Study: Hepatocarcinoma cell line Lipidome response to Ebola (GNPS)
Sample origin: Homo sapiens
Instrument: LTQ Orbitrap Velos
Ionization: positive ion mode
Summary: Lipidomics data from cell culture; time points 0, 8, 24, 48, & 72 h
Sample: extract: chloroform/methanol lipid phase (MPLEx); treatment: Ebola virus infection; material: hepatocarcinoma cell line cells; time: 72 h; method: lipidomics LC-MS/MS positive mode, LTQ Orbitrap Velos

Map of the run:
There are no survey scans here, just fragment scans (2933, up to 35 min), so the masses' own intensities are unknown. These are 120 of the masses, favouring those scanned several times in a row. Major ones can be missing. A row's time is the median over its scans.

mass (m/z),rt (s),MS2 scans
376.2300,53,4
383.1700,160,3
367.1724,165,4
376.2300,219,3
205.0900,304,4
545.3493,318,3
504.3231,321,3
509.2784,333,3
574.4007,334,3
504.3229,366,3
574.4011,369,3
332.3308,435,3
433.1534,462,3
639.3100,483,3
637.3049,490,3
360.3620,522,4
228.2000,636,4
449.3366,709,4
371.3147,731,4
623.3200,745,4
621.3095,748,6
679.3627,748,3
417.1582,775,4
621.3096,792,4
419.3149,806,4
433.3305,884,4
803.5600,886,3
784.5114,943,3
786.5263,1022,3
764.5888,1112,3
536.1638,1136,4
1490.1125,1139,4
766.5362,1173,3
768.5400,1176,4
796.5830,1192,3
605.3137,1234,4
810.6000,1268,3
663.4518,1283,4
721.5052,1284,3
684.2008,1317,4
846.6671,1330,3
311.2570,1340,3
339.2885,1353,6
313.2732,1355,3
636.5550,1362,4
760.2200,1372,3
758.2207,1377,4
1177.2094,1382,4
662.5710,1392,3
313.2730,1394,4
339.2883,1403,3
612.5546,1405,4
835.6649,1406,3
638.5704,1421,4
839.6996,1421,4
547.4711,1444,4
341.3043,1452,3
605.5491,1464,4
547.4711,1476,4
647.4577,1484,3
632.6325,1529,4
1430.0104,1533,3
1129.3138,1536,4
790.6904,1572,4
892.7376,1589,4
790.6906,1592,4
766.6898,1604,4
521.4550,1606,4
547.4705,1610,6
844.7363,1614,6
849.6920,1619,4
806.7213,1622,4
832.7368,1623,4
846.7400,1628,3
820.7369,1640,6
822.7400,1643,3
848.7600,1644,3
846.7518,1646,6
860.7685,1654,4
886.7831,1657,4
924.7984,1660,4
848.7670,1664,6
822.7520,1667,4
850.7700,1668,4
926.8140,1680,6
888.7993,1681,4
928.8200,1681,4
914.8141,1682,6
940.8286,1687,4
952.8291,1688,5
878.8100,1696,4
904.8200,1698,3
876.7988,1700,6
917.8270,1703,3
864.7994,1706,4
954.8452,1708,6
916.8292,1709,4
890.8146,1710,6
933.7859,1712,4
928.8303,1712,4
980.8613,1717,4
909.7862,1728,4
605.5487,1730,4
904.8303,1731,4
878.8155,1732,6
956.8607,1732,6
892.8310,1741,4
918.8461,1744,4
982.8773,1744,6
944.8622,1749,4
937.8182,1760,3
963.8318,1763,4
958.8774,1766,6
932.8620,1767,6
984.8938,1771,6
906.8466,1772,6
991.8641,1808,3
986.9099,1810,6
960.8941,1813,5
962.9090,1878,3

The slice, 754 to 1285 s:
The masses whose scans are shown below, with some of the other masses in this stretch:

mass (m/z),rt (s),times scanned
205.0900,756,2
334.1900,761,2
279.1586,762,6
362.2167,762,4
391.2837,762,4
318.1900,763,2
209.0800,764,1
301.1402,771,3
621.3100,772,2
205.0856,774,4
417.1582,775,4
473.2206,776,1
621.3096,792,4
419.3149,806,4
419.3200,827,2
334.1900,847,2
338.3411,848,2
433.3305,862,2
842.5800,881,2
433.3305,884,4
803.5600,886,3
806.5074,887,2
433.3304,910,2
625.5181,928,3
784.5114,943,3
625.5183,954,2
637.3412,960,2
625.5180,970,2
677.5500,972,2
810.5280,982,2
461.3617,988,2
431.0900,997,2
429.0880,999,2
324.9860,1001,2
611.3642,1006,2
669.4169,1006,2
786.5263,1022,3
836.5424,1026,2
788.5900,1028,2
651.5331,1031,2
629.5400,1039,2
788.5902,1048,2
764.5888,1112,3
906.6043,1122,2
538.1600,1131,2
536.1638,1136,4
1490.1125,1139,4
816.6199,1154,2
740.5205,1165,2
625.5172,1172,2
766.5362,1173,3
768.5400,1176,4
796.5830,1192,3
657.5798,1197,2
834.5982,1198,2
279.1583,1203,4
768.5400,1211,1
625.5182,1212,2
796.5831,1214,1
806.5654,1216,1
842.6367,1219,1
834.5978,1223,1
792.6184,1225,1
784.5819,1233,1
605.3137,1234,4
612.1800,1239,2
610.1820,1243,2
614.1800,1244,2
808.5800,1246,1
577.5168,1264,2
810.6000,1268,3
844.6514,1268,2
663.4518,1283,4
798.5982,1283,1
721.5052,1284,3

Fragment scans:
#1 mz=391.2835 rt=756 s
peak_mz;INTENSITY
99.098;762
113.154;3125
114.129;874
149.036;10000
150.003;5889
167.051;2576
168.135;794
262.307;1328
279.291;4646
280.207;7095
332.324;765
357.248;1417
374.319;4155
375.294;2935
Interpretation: Ion formula probably C24H39O4+. This scan alone may not settle the call. Much of the strong signal is not assigned to this ion.

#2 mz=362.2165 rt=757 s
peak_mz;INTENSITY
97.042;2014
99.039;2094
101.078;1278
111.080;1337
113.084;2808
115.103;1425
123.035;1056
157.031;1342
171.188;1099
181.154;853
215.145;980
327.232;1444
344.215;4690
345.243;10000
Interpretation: The ion is C17H32NO7+. This scan alone may not settle the call. Much of the strong signal is not assigned to this ion.

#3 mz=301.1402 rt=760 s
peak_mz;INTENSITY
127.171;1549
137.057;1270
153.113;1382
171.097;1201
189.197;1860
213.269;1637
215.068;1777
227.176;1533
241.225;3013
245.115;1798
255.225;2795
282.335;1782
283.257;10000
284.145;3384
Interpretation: The ion is C16H22NaO4+. This ion alone may not settle the call. Much of the strong signal is not assigned to this ion.

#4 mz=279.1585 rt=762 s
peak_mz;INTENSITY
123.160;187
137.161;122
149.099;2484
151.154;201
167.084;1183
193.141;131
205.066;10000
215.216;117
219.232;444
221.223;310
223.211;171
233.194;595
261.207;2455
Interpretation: The ion is C16H23O4+. This scan alone may not settle the call. Much of the strong signal is not assigned to this ion.

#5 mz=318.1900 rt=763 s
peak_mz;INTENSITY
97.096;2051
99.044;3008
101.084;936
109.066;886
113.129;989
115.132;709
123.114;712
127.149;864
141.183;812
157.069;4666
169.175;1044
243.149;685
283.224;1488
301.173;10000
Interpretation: The ion is C15H28NO6+. This scan alone may not settle the call. Much of the strong signal is not assigned to this ion.

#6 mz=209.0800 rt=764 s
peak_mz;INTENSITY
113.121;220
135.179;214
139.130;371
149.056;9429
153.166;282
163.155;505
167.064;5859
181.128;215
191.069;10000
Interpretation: Ion C11H13O4+, likely [M+H]+ of C11H12O4; structure open. Much of the strong signal is not assigned to this ion.

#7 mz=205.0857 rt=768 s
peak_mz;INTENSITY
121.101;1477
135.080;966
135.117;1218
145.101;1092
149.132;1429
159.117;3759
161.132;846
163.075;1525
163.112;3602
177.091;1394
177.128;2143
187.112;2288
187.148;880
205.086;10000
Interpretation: Ion formula probably C12H13O3+. This scan alone may not settle the call.

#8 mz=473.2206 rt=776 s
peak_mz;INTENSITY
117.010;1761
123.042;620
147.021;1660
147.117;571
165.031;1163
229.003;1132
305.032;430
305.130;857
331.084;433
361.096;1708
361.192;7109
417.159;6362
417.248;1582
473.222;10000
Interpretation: Precursor loses C4H8 to 417.159. Fragments with one fitting formula: 147.117 C11H15+.

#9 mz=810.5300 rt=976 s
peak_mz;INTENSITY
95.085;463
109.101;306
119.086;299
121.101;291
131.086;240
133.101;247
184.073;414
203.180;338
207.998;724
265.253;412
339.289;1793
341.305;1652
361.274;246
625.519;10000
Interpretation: The ion is C44H77NO10P+.
Fragment ions: m/z 341.305 C21H41O3+; m/z 339.289 C21H39O3+; m/z 265.253 C18H33O+; m/z 184.073 C5H15NO4P+; m/z 95.085 C7H11+

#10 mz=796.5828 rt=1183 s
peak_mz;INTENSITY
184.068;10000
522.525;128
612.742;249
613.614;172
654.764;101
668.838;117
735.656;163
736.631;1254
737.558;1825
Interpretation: Ion formula probably C45H83NO8P+. Much of the strong signal is not assigned to this ion.

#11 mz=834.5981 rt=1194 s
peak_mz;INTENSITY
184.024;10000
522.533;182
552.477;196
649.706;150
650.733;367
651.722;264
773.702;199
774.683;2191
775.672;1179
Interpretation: Ion C48H85NO8P+, likely [M+H]+ of C48H84NO8P; structure open. This scan alone may not settle the call.
Fragment ions: m/z 184.024 C7H6NO5+

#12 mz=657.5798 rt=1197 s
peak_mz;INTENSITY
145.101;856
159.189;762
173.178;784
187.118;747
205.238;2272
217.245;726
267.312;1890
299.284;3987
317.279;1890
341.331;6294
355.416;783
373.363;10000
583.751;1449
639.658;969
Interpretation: The ion is C43H77O4+. This scan alone may not settle the call. Much of the strong signal is not assigned to this ion.

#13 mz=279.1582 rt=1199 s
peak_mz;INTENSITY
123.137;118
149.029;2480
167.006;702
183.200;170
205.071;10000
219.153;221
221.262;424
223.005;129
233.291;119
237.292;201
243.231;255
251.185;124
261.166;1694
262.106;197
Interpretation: The ion is C16H23O4+. This scan alone may not settle the call. Much of the strong signal is not assigned to this ion.

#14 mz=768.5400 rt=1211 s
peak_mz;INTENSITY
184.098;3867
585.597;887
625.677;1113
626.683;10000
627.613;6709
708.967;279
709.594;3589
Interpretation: Ion formula probably C43H77NO8P+. What was isolated is the M+2 isotope of that ion.

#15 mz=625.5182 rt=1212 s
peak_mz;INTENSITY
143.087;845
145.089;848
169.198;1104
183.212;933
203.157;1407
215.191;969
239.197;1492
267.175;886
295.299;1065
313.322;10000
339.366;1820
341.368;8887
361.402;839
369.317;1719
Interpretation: The ion is C41H69O4+. This scan alone may not settle the call. Much of the strong signal is not assigned to this ion.

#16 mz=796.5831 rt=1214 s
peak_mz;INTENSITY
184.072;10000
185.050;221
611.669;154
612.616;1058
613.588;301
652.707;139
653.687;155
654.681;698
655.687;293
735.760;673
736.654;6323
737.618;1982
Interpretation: Ion formula probably C45H83NO8P+.
Fragment ions: m/z 184.072 C5H15NO4P+

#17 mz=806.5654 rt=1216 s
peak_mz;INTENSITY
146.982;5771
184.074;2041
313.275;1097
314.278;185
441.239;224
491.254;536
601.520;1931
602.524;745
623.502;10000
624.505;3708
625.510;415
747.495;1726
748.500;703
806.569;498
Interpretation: Ion formula probably C44H82NNaO8P+.
Fragment ions: m/z 806.569 C44H82NNaO8P+ precursor; m/z 747.495 C41H73NaO8P+ loss of C3H9N; m/z 601.520 C39H69O4+; m/z 491.254 C25H41NaO6P+; m/z 313.275 C19H37O3+; m/z 146.982 C2H5NaO4P+

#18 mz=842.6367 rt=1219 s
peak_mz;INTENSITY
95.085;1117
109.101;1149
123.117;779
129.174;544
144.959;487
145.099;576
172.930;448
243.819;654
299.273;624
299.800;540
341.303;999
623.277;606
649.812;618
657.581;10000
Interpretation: Fragments with one fitting formula: 123.117 C9H15+, 109.101 C8H13+, 95.085 C7H11+.

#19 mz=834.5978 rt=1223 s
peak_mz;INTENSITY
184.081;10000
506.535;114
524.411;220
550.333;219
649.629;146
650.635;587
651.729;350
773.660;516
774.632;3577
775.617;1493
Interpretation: Ion formula probably C48H85NO8P+. This scan alone may not settle the call.

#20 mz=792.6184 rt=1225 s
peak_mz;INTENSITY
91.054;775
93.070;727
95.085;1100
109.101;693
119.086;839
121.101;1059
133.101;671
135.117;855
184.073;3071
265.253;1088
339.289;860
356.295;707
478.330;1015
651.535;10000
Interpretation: Fragments with one fitting formula: 135.117 C10H15+, 133.101 C10H13+, 121.101 C9H13+, 119.086 C9H11+, 109.101 C8H13+, 95.085 C7H11+, 93.070 C7H9+, 91.054 C7H7+.

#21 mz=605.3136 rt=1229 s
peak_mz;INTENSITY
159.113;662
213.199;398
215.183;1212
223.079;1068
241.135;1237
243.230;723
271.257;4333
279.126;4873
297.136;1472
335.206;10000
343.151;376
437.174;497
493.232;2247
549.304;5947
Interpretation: The ion is C33H51O6P2+. This scan alone may not settle the call.

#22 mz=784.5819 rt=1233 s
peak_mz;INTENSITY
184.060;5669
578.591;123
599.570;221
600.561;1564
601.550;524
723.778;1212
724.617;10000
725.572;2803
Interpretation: Ion formula probably C44H83NO8P+. This scan alone may not settle the call. Much of the strong signal is not assigned to this ion.

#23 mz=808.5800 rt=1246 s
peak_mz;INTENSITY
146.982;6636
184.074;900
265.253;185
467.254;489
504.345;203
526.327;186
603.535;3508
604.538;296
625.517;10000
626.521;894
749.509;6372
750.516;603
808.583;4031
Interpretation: Ion C44H84NNaO8P+, likely [M+Na]+ of C44H84NO8P; structure open.
Fragment ions: m/z 808.583 C44H84NNaO8P+ precursor; m/z 749.509 C41H75NaO8P+ loss of C3H9N; m/z 603.535 C39H71O4+; m/z 467.254 C23H41NaO6P+; m/z 146.982 C2H5NaO4P+

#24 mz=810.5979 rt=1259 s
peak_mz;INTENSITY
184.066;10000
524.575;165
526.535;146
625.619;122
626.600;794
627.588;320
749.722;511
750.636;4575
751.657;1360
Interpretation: Ion formula probably C46H85NO8P+.

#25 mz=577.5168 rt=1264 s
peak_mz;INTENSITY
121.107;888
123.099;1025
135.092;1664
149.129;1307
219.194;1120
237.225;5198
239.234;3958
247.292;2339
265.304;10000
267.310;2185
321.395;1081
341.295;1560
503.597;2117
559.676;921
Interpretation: The ion is C37H69O4+. This scan alone may not settle the call. Much of the strong signal is not assigned to this ion.

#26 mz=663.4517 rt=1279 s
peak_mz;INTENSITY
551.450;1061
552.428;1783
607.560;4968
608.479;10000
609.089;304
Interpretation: The ion is C42H64O4P+. This scan alone may not settle the call.

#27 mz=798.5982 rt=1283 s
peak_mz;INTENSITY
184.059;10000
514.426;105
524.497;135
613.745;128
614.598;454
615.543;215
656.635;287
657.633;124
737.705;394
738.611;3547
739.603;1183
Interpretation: Ion formula probably C45H85NO8P+. This scan alone may not settle the call.

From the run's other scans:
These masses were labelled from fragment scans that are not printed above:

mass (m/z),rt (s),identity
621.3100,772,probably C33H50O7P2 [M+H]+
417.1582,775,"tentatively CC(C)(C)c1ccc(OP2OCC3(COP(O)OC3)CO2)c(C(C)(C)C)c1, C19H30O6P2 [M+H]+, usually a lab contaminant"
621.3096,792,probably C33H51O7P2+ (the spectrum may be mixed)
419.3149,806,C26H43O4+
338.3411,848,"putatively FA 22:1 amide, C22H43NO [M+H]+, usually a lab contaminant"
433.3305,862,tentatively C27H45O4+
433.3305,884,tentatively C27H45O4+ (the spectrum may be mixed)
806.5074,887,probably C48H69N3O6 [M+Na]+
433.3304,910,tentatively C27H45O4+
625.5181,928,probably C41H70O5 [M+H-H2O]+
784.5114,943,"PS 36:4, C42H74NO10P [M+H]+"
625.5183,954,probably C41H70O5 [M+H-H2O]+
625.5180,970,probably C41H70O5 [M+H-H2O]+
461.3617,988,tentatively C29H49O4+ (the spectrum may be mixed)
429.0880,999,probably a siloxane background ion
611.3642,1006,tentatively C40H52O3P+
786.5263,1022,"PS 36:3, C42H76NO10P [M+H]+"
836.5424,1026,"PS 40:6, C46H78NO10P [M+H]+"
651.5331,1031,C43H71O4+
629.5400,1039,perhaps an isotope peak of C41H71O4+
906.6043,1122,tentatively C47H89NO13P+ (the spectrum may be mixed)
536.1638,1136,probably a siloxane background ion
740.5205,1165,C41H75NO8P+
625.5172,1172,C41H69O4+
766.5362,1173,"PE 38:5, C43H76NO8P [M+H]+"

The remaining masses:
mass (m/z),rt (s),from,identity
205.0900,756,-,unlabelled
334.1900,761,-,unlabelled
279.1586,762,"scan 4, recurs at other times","probably C16H23O4+ (the spectrum may be mixed) (perhaps background, or a peak's tail)"
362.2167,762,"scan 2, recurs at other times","probably C17H32NO7+ (the spectrum may be mixed) (perhaps background, or a peak's tail)"
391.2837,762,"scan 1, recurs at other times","tentatively C24H39O4+ (the spectrum may be mixed) (perhaps background, or a peak's tail)"
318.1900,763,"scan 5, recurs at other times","probably C15H28NO6+ (the spectrum may be mixed) (perhaps background, or a peak's tail)"
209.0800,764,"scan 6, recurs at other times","probably C11H12O4 [M+H]+ (the spectrum may be mixed) (perhaps background, or a peak's tail)"
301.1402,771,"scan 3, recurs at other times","probably C16H22NaO4+ (the spectrum may be mixed) (perhaps background, or a peak's tail)"
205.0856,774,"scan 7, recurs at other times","tentatively C12H13O3+ (perhaps background, or a peak's tail)"
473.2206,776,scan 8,unlabelled
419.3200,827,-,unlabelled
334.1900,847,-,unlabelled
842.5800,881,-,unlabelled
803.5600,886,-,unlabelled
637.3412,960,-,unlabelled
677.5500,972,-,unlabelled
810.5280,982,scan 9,C44H77NO10P+
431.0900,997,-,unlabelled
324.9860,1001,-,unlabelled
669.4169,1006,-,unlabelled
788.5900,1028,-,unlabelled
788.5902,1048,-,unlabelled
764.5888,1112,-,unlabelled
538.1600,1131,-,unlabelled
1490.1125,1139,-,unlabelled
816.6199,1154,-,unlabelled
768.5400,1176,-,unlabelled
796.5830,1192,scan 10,tentatively C45H83NO8P+ (the spectrum may be mixed)
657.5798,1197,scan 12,probably C43H77O4+ (the spectrum may be mixed)
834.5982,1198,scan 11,probably C48H84NO8P [M+H]+
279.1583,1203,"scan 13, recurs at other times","probably C16H23O4+ (the spectrum may be mixed) (perhaps background, or a peak's tail)"
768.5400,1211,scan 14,perhaps an isotope peak of C43H77NO8P+
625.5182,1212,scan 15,probably C41H69O4+ (the spectrum may be mixed)
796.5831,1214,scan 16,tentatively C45H83NO8P+
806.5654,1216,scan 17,tentatively C44H82NNaO8P+
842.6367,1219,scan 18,unlabelled
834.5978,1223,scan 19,tentatively C48H85NO8P+
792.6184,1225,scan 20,unlabelled
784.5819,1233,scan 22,tentatively C44H83NO8P+ (the spectrum may be mixed)
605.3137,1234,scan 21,probably C33H51O6P2+
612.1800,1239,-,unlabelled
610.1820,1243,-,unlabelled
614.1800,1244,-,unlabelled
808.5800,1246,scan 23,probably C44H84NO8P [M+Na]+
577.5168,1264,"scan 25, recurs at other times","probably C37H69O4+ (the spectrum may be mixed) (perhaps background, or a peak's tail)"
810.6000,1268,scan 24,tentatively C46H85NO8P+
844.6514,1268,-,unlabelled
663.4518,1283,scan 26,probably C42H64O4P+
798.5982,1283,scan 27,tentatively C45H85NO8P+
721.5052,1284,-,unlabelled